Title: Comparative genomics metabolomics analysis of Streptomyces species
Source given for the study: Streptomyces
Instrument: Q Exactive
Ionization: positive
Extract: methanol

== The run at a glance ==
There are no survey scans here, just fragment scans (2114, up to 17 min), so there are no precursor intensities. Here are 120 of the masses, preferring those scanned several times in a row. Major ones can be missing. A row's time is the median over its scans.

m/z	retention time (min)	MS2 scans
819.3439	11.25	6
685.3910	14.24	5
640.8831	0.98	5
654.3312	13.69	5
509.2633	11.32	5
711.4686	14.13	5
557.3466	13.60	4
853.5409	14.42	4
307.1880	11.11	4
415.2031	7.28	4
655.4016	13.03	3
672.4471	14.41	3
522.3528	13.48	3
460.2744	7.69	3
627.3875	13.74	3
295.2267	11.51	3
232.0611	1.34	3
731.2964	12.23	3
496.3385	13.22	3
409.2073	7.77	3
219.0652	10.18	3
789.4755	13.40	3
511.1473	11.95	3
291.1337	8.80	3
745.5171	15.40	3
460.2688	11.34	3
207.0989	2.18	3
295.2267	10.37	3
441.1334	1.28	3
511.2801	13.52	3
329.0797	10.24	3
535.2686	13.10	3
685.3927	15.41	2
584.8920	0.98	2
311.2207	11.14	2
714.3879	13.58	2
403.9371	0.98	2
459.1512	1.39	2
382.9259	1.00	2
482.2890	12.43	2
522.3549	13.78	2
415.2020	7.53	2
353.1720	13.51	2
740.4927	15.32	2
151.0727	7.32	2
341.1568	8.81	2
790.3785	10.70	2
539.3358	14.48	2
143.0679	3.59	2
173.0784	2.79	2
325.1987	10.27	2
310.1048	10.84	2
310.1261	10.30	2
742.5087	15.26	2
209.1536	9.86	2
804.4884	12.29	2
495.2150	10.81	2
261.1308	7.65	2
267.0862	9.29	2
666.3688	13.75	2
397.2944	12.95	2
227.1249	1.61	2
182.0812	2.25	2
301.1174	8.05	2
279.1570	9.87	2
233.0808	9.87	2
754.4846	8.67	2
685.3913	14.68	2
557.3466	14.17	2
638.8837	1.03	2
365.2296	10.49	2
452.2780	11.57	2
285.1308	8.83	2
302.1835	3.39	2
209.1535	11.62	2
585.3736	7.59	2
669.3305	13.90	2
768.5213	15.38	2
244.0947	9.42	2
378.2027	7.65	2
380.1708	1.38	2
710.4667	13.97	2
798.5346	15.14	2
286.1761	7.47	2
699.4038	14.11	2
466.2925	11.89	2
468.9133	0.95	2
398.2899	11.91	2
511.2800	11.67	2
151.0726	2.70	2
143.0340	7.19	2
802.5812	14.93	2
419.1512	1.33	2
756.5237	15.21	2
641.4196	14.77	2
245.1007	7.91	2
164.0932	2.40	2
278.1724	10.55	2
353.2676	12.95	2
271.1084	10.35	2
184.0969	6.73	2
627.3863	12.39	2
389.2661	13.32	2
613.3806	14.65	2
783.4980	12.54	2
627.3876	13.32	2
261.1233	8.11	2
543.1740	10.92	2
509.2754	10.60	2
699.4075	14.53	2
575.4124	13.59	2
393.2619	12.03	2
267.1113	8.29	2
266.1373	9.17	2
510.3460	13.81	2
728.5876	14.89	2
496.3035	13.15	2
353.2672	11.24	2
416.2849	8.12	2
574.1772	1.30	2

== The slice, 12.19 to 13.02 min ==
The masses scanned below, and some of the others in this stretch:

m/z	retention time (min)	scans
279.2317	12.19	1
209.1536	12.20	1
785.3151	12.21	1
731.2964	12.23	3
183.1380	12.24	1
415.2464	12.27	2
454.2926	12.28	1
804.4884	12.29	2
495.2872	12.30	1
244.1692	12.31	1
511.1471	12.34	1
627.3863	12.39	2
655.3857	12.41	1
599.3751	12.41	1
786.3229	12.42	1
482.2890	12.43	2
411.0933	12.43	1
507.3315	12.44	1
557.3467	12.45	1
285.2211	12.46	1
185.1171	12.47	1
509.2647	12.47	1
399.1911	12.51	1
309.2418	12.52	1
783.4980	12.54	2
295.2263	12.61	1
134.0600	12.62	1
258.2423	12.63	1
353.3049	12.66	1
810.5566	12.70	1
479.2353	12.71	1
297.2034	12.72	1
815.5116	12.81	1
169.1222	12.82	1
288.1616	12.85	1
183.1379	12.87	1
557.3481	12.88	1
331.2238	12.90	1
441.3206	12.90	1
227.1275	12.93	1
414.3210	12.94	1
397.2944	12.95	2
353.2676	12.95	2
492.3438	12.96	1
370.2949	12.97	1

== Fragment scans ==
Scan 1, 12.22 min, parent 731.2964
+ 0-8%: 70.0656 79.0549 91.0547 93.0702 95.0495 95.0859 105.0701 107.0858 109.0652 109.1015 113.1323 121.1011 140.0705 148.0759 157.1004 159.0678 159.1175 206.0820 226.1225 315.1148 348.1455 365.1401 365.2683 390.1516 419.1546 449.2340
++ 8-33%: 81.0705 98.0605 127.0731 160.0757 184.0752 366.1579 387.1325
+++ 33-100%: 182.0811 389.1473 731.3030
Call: Fragments with one fitting formula: 140.0705 C7H10NO2+, 109.1015 C8H13+, 105.0701 C8H9+, 98.0605 C5H8NO+, 95.0859 C7H11+, 81.0705 C6H9+. Formula: undetermined. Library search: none.

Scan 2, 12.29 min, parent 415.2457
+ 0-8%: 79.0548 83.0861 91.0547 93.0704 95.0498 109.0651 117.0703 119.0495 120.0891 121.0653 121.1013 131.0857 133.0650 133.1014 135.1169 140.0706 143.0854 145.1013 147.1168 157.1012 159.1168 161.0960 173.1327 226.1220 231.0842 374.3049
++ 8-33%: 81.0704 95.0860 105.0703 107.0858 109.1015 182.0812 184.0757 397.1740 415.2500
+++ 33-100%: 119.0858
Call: Composition C25H35O5+; not identified further.
Peak formulas, by exact mass:
- 81.0704: C6H9+
- 91.0547: C7H7+
- 93.0704: C7H9+
- 95.0498: C6H7O+
- 95.0860: C7H11+
- 105.0703: C8H9+
- 107.0858: C8H11+
- 109.0651: C7H9O+
- 109.1015: C8H13+
- 119.0858: C9H11+
- 121.0653: C8H9O+
- 133.1014: C10H13+
- 147.1168: C11H15+
- 161.0960: C11H13O+
- 415.2500: C25H35O5+ (precursor)

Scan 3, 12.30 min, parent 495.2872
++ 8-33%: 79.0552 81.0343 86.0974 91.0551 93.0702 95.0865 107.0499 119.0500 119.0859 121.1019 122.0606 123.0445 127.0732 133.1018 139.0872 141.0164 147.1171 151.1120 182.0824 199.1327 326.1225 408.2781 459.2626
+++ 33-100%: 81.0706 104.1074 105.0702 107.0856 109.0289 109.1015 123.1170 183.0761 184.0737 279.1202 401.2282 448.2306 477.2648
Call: Fragments with one fitting formula: 151.1120 C10H15O+, 147.1171 C11H15+, 139.0872 C7H11N2O+, 133.1018 C10H13+, 123.1170 C9H15+, 123.0445 C7H7O2+, 122.0606 C7H8NO+, 121.1019 C9H13+, 119.0859 C9H11+, 109.1015 C8H13+, 109.0289 C6H5O2+, 107.0856 C8H11+, 107.0499 C7H7O+, 105.0702 C8H9+, 104.1074 C5H14NO+, 93.0702 C7H9+, 81.0706 C6H9+. Commonly read as 104.1074 (choline), though other structures fit. Formula: undetermined. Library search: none.

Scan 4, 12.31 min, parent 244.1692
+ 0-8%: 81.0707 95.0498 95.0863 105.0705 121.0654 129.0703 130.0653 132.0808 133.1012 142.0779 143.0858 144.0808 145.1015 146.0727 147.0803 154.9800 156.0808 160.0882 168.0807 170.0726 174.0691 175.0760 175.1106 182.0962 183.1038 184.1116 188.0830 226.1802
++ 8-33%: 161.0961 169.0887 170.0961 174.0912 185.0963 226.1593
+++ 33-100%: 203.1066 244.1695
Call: Composition C16H22NO+; not identified further. A better scan would help confirm this.

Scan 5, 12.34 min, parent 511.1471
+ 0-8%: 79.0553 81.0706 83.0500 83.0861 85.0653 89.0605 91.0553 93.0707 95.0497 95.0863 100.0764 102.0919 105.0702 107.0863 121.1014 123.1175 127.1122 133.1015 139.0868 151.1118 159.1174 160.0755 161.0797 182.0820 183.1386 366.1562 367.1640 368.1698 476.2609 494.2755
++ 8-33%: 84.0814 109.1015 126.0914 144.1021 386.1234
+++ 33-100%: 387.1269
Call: Fragments with one fitting formula: 151.1118 C10H15O+, 144.1021 C7H14NO2+, 133.1015 C10H13+, 126.0914 C7H12NO+, 109.1015 C8H13+, 105.0702 C8H9+, 102.0919 C5H12NO+, 85.0653 C5H9O+, 84.0814 C5H10N+, 81.0706 C6H9+. Commonly read as 84.0814 (lysine or pipecolate immonium), though other structures fit. Formula: undetermined. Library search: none.

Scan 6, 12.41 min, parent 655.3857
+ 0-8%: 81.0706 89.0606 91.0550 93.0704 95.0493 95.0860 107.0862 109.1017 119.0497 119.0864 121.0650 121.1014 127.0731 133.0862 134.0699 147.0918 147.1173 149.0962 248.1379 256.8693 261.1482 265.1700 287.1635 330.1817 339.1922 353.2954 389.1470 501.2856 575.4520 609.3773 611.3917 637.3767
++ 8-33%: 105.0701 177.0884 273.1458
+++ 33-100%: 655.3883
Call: Losses from the precursor: H2O to 637.3767. Fragments with one fitting formula: 149.0962 C10H13O+, 147.1173 C11H15+, 147.0918 C9H11N2+, 133.0862 C6H13O3+, 121.1014 C9H13+, 121.0650 C8H9O+, 109.1017 C8H13+, 107.0862 C8H11+, 105.0701 C8H9+, 95.0860 C7H11+, 95.0493 C6H7O+, 93.0704 C7H9+, 91.0550 C7H7+, 81.0706 C6H9+. Commonly read as 133.0862 (polyethylene glycol unit), 91.0550 (benzyl or tropylium), though other structures fit. Formula: undetermined. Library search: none.

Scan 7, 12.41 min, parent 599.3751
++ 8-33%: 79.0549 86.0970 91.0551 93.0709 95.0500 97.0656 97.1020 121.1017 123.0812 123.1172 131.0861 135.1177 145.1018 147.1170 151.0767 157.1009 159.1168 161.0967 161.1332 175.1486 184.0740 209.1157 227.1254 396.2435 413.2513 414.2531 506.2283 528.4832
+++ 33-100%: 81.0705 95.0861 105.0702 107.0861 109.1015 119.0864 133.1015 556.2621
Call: Fragments with one fitting formula: 161.1332 C12H17+, 159.1168 C12H15+, 147.1170 C11H15+, 145.1018 C11H13+, 135.1177 C10H15+, 133.1015 C10H13+, 131.0861 C10H11+, 123.1172 C9H15+, 123.0812 C8H11O+, 121.1017 C9H13+, 109.1015 C8H13+, 107.0861 C8H11+, 105.0702 C8H9+, 95.0861 C7H11+, 86.0970 C5H12N+, 81.0705 C6H9+, 79.0549 C6H7+. Formula: undetermined. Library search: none.

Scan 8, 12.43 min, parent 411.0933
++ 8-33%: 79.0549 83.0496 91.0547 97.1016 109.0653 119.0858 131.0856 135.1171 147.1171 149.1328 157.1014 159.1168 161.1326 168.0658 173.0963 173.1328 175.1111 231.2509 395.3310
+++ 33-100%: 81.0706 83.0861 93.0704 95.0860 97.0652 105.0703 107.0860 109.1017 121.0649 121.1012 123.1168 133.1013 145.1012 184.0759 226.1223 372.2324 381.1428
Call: Fragments with one fitting formula: 173.1328 C13H17+, 168.0658 C8H10NO3+, 161.1326 C12H17+, 159.1168 C12H15+, 157.1014 C12H13+, 149.1328 C11H17+, 147.1171 C11H15+, 145.1012 C11H13+, 135.1171 C10H15+, 133.1013 C10H13+, 131.0856 C10H11+, 123.1168 C9H15+, 121.1012 C9H13+, 121.0649 C8H9O+, 119.0858 C9H11+, 109.1017 C8H13+, 109.0653 C7H9O+, 107.0860 C8H11+, 105.0703 C8H9+, 97.1016 C7H13+, 97.0652 C6H9O+, 95.0860 C7H11+, 93.0704 C7H9+, 91.0547 C7H7+, 83.0861 C6H11+, 83.0496 C5H7O+, 81.0706 C6H9+, 79.0549 C6H7+. Commonly read as 91.0547 (benzyl or tropylium), though other structures fit. Formula: undetermined. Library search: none.

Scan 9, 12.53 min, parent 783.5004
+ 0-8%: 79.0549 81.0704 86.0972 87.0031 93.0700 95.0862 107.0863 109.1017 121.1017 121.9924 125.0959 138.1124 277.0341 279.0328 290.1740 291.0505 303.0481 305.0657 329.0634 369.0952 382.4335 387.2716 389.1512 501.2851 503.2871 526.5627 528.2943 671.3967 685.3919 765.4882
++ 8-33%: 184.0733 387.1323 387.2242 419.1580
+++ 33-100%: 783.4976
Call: Fragments with one fitting formula: 125.0959 C8H13O+, 109.1017 C8H13+, 107.0863 C8H11+, 95.0862 C7H11+, 86.0972 C5H12N+, 81.0704 C6H9+, 79.0549 C6H7+. Formula: undetermined. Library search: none.

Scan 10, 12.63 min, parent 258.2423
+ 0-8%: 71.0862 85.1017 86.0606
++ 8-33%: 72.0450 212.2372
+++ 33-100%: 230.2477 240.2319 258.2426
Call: Likely formula C15H31NO2 ([M+H]+, ion C15H32NO2+).
Peak formulas, by exact mass:
- 71.0862: C5H11+ (loss of C10H21NO2)
- 72.0450: C3H6NO+ (loss of C12H26O)
- 212.2372: C14H30N+ (loss of CH2O2)
- 230.2477: C14H32NO+ (loss of CO)
- 240.2319: C15H30NO+ (loss of H2O)
- 258.2426: C15H32NO2+ (precursor)

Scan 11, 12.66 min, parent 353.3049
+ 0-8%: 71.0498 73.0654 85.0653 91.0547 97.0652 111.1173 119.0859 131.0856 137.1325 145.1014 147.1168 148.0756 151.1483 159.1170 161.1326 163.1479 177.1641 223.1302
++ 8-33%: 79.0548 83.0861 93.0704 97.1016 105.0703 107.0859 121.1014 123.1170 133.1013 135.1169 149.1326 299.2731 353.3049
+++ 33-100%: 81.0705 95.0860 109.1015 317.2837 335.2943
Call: Composition C22H41O3+; not identified further.
Peak formulas, by exact mass:
- 79.0548: C6H7+
- 81.0705: C6H9+
- 83.0861: C6H11+
- 85.0653: C5H9O+
- 91.0547: C7H7+
- 93.0704: C7H9+
- 95.0860: C7H11+
- 97.0652: C6H9O+
- 97.1016: C7H13+
- 105.0703: C8H9+
- 107.0859: C8H11+
- 109.1015: C8H13+
- 111.1173: C8H15+
- 119.0859: C9H11+
- 121.1014: C9H13+
- 123.1170: C9H15+
- 131.0856: C10H11+
- 133.1013: C10H13+
- 135.1169: C10H15+
- 137.1325: C10H17+
- 145.1014: C11H13+
- 147.1168: C11H15+
- 149.1326: C11H17+
- 163.1479: C12H19+ (loss of C10H22O3)
- 299.2731: C22H35+ (loss of 3 H2O)
- 317.2837: C22H37O+ (loss of 2 H2O)
- 335.2943: C22H39O2+ (loss of H2O)
- 353.3049: C22H41O3+ (precursor)

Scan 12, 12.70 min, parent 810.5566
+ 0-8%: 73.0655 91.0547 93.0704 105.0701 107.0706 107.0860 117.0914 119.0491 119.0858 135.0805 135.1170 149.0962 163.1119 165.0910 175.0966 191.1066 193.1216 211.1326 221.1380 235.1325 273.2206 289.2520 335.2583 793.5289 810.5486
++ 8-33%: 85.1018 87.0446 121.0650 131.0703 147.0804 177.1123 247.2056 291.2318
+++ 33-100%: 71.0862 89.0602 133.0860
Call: Tentatively CCCCCCCCCc1ccc(OCCOCCOCCOCCOCCOCCOCCOCCOCCOCCOCCOCCOCCO)cc1 or a related isomer (C41H76O14, [M+NH4]+).
Peak formulas, by exact mass:
- 71.0862: C5H11+
- 85.1018: C6H13+
- 87.0446: C4H7O2+
- 89.0602: C4H9O2+
- 91.0547: C7H7+
- 107.0706: C4H11O3+
- 119.0858: C9H11+
- 121.0650: C8H9O+
- 131.0703: C6H11O3+
- 133.0860: C6H13O3+
- 135.0805: C9H11O+
- 147.0804: C10H11O+
- 149.0962: C10H13O+
- 163.1119: C11H15O+
- 165.0910: C10H13O2+
- 175.0966: C8H15O4+
- 177.1123: C8H17O4+
- 247.2056: C17H27O+
- 291.2318: C19H31O2+
- 335.2583: C21H35O3+
Chance of each structure for C41H76O14 [M+NH4]+:
- CCCCCCCCCc1ccc(OCCOCCOCCOCCOCCOCCOCCOCCOCCOCCOCCOCCOCCO)cc1: 0.23
- CCCCCCC(C)(C)c1ccc(OCCOCCOCCOCCOCCOCCOCCOCCOCCOCCOCCOCCOCCO)cc1: 0.05
- CCC(C)CCC(CC)c1ccc(OCCOCCOCCOCCOCCOCCOCCOCCOCCOCCOCCOCCOCCO)cc1: 0.05
- CCCCCC(C)(CC)c1ccc(OCCOCCOCCOCCOCCOCCOCCOCCOCCOCCOCCOCCOCCO)cc1: 0.03
- none of these: 0.64

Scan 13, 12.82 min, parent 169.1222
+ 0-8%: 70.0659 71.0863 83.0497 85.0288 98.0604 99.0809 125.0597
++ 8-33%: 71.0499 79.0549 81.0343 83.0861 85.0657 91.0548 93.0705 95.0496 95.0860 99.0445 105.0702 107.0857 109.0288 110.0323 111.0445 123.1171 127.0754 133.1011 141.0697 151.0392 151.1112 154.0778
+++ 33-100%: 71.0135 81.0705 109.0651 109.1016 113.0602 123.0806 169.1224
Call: Composition C10H17O2+; not identified further.
Peak formulas, by exact mass:
- 71.0135: C3H3O2+ (loss of C7H14)
- 71.0499: C4H7O+ (loss of C6H10O)
- 71.0863: C5H11+ (loss of C5H6O2)
- 79.0549: C6H7+ (loss of C4H10O2)
- 81.0343: C5H5O+ (loss of C5H12O)
- 81.0705: C6H9+ (loss of C4H8O2)
- 83.0497: C5H7O+ (loss of C5H10O)
- 83.0861: C6H11+ (loss of C4H6O2)
- 85.0288: C4H5O2+ (loss of C6H12)
- 85.0657: C5H9O+ (loss of C5H8O)
- 91.0548: C7H7+
- 93.0705: C7H9+ (loss of C3H8O2)
- 95.0496: C6H7O+ (loss of C4H10O)
- 95.0860: C7H11+ (loss of C3H6O2)
- 99.0445: C5H7O2+ (loss of C5H10)
- 99.0809: C6H11O+ (loss of C4H6O)
- 105.0702: C8H9+
- 107.0857: C8H11+ (loss of C2H6O2)
- 109.0651: C7H9O+ (loss of C3H8O)
- 109.1016: C8H13+ (loss of C2H4O2)
- 111.0445: C6H7O2+ (loss of C4H10)
- 113.0602: C6H9O2+ (loss of C4H8)
- 123.0806: C8H11O+ (loss of C2H6O)
- 123.1171: C9H15+ (loss of CH2O2)
- 125.0597: C7H9O2+ (loss of C3H8)
- 127.0754: C7H11O2+ (loss of C3H6)
- 133.1011: C10H13+ (loss of 2 H2O)
- 151.1112: C10H15O+ (loss of H2O)
- 169.1224: C10H17O2+ (precursor)

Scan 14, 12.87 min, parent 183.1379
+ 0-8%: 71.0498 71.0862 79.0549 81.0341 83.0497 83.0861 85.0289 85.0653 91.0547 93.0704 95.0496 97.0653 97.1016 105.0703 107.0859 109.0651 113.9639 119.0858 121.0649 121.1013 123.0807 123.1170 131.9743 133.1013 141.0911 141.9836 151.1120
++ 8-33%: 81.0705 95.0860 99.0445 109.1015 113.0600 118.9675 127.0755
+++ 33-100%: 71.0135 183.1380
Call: Composition C11H19O2+; not identified further.
Peak formulas, by exact mass:
- 71.0135: C3H3O2+ (loss of C8H16)
- 71.0498: C4H7O+ (loss of C7H12O)
- 71.0862: C5H11+ (loss of C6H8O2)
- 79.0549: C6H7+ (loss of C5H12O2)
- 81.0341: C5H5O+ (loss of C6H14O)
- 81.0705: C6H9+ (loss of C5H10O2)
- 83.0497: C5H7O+ (loss of C6H12O)
- 85.0653: C5H9O+ (loss of C6H10O)
- 91.0547: C7H7+
- 93.0704: C7H9+ (loss of C4H10O2)
- 95.0496: C6H7O+ (loss of C5H12O)
- 95.0860: C7H11+ (loss of C4H8O2)
- 97.0653: C6H9O+ (loss of C5H10O)
- 97.1016: C7H13+ (loss of C4H6O2)
- 99.0445: C5H7O2+ (loss of C6H12)
- 105.0703: C8H9+
- 107.0859: C8H11+ (loss of C3H8O2)
- 109.0651: C7H9O+ (loss of C4H10O)
- 109.1015: C8H13+ (loss of C3H6O2)
- 113.0600: C6H9O2+ (loss of C5H10)
- 121.0649: C8H9O+
- 123.1170: C9H15+ (loss of C2H4O2)
- 127.0755: C7H11O2+ (loss of C4H8)
- 133.1013: C10H13+
- 183.1380: C11H19O2+ (precursor)

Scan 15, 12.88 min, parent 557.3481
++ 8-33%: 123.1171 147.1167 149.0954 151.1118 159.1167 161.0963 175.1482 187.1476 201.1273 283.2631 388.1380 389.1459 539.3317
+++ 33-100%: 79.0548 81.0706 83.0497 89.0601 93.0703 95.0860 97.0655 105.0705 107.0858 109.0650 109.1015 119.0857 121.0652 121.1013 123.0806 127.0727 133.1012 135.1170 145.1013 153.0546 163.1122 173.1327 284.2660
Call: Likely formula C33H48O7 ([M+H]+, ion C33H49O7+).
Peak formulas, by exact mass:
- 79.0548: C6H7+
- 81.0706: C6H9+
- 83.0497: C5H7O+
- 93.0703: C7H9+
- 95.0860: C7H11+
- 97.0655: C6H9O+
- 105.0705: C8H9+
- 107.0858: C8H11+
- 109.0650: C7H9O+
- 109.1015: C8H13+
- 119.0857: C9H11+
- 121.0652: C8H9O+
- 121.1013: C9H13+
- 123.0806: C8H11O+
- 123.1171: C9H15+
- 133.1012: C10H13+
- 135.1170: C10H15+
- 145.1013: C11H13+
- 147.1167: C11H15+
- 151.1118: C10H15O+
- 153.0546: C8H9O3+
- 159.1167: C12H15+
- 161.0963: C11H13O+
- 163.1122: C11H15O+
- 173.1327: C13H17+
- 175.1482: C13H19+
- 187.1476: C14H19+
- 201.1273: C14H17O+
- 283.2631: C18H35O2+
Chance of each structure for C33H48O7 [M+H]+:
- Kazusamycin, CCC(C=CC1OC(=O)C=CC1C)=CC(C)CC=CC(C)=CC(CO)C(=O)C(C)C(O)C(C)CC(C)=CC(=O)O: 0.10
- none of these: 0.90

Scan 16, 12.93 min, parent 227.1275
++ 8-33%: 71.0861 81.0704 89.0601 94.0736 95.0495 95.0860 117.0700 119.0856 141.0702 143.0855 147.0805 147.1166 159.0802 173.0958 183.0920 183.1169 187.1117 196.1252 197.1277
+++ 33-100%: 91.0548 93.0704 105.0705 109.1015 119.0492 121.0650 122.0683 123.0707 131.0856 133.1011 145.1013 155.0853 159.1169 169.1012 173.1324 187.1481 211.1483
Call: Likely formula C12H18O4 ([M+H]+, ion C12H19O4+).
Peak formulas, by exact mass:
- 71.0861: C5H11+ (loss of C7H8O4)
- 81.0704: C6H9+ (loss of C6H10O4)
- 89.0601: C4H9O2+ (loss of C8H10O2)
- 91.0548: C7H7+ (loss of C5H12O4)
- 93.0704: C7H9+ (loss of C5H10O4)
- 95.0495: C6H7O+ (loss of C6H12O3)
- 95.0860: C7H11+ (loss of C5H8O4)
- 105.0705: C8H9+ (loss of C4H10O4)
- 109.1015: C8H13+ (loss of C4H6O4)
- 117.0700: C9H9+
- 119.0492: C8H7O+
- 119.0856: C9H11+ (loss of C3H8O4)
- 121.0650: C8H9O+ (loss of C4H10O3)
- 131.0856: C10H11+
- 133.1011: C10H13+ (loss of C2H6O4)
- 141.0702: C11H9+
- 143.0855: C11H11+
- 145.1013: C11H13+
- 147.0805: C10H11O+
- 147.1166: C11H15+ (loss of CH4O4)
- 155.0853: C12H11+
- 159.0802: C11H11O+
- 173.0958: C12H13O+ (loss of 3 H2O)

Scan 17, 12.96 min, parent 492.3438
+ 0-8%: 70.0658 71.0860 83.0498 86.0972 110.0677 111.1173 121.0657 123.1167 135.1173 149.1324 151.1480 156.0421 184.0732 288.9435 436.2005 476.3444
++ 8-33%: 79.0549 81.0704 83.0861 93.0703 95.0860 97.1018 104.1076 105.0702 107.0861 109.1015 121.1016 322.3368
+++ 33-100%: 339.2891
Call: Fragments with one fitting formula: 149.1324 C11H17+, 135.1173 C10H15+, 123.1167 C9H15+, 121.1016 C9H13+, 111.1173 C8H15+, 109.1015 C8H13+, 107.0861 C8H11+, 105.0702 C8H9+, 104.1076 C5H14NO+, 97.1018 C7H13+, 95.0860 C7H11+, 93.0703 C7H9+, 83.0861 C6H11+, 81.0704 C6H9+, 79.0549 C6H7+. Commonly read as 104.1076 (choline), though other structures fit. Formula candidates: C25H51NO6P+, score 0.22. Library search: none.

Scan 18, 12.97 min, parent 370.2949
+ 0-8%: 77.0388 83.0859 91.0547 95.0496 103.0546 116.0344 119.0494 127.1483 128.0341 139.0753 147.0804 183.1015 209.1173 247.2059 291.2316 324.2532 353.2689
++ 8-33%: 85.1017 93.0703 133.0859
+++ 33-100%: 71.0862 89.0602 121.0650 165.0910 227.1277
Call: Likely formula C21H36O4 ([M+NH4]+, ion C21H40NO4+).
Peak formulas, by exact mass:
- 71.0862: C5H11+
- 85.1017: C6H13+
- 91.0547: C7H7+
- 93.0703: C7H9+
- 95.0496: C6H7O+
- 121.0650: C8H9O+
- 139.0753: C8H11O2+
- 165.0910: C10H13O2+
- 227.1277: C12H19O4+ (loss of C9H21N)
- 324.2532: C19H34NO3+ (loss of C2H6O)
Chance of each structure for C21H36O4 [M+NH4]+:
- CCCCCCC(C)(C)c1ccc(OCCOCCOCCO)cc1: 0.29
- none of these: 0.71

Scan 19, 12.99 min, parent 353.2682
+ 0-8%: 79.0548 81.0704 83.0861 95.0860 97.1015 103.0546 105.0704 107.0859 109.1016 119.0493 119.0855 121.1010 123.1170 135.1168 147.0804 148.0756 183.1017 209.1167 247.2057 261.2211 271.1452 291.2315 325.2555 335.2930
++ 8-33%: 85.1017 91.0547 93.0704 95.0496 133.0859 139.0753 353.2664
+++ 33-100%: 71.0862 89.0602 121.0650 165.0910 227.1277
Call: Elutes with scan 18, and together they fit one molecule, C21H36O4, as [M+NH4]+ there and [M+H]+ here. That would make the ion C21H37O4+.
Peak formulas, by exact mass:
- 71.0862: C5H11+
- 81.0704: C6H9+
- 85.1017: C6H13+
- 91.0547: C7H7+
- 93.0704: C7H9+
- 95.0496: C6H7O+
- 95.0860: C7H11+
- 103.0546: C8H7+
- 109.1016: C8H13+
- 121.0650: C8H9O+
- 139.0753: C8H11O2+
- 147.0804: C10H11O+
- 165.0910: C10H13O2+ (loss of C11H24O2)
- 227.1277: C12H19O4+ (loss of C9H18)
- 353.2664: C21H37O4+ (precursor)
Chance of each structure for C21H36O4 [M+H]+:
- 2-[2-[2-(4-nonylphenoxy)ethoxy]ethoxy]ethanol, CCCCCCCCCc1ccc(OCCOCCOCCO)cc1: 0.20
- CCCCCCC(C)(C)c1ccc(OCCOCCOCCO)cc1: 0.07
- none of these: 0.73

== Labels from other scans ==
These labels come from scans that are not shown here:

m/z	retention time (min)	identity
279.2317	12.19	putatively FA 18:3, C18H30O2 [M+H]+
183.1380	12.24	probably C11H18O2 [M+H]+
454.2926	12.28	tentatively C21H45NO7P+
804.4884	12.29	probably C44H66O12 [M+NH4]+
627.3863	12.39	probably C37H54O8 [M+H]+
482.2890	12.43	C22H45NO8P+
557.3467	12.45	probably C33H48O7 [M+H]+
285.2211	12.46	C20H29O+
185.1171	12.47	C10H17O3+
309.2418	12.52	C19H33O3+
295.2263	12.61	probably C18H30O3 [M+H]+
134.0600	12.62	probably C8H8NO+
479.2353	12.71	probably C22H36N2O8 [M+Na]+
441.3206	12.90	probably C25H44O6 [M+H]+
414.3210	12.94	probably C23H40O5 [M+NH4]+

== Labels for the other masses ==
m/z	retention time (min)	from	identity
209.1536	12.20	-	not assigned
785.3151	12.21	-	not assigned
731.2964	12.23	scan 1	not assigned
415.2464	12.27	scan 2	C25H35O5+
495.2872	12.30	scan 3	not assigned
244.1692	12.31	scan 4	probably C16H22NO+
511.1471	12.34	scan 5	not assigned
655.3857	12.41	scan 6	not assigned
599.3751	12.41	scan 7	not assigned
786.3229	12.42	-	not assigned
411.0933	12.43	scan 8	not assigned
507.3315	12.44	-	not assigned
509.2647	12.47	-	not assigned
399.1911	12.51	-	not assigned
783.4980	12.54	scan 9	not assigned
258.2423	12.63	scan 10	probably C15H31NO2 [M+H]+
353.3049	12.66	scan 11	C22H41O3+
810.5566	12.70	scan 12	tentatively CCCCCCCCCc1ccc(OCCOCCOCCOCCOCCOCCOCCOCCOCCOCCOCCOCCOCCO)cc1 or an isomer, C41H76O14 [M+NH4]+, usually a lab contaminant
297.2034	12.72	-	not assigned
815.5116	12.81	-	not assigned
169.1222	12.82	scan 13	C10H17O2+
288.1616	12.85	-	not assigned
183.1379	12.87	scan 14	C11H19O2+
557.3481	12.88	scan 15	probably C33H48O7 [M+H]+
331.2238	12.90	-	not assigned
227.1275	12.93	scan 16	probably C12H18O4 [M+H]+
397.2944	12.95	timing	probably [M+H]+ of the molecule that gives 414.3210 (C23H40O5)
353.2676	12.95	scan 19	probably C21H36O4 [M+H]+
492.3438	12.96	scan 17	not assigned
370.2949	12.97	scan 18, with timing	probably [M+NH4]+ of the molecule that gives 353.2676 (C21H36O4)

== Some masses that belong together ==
- At 12.94 min, 2 masses probably come from one molecule, C23H40O5: 414.3210 [M+NH4]+ and 397.2944 [M+H]+.
- At 12.95 min, 2 masses probably come from one molecule, C21H36O4: 353.2676 [M+H]+ and 370.2949 [M+NH4]+.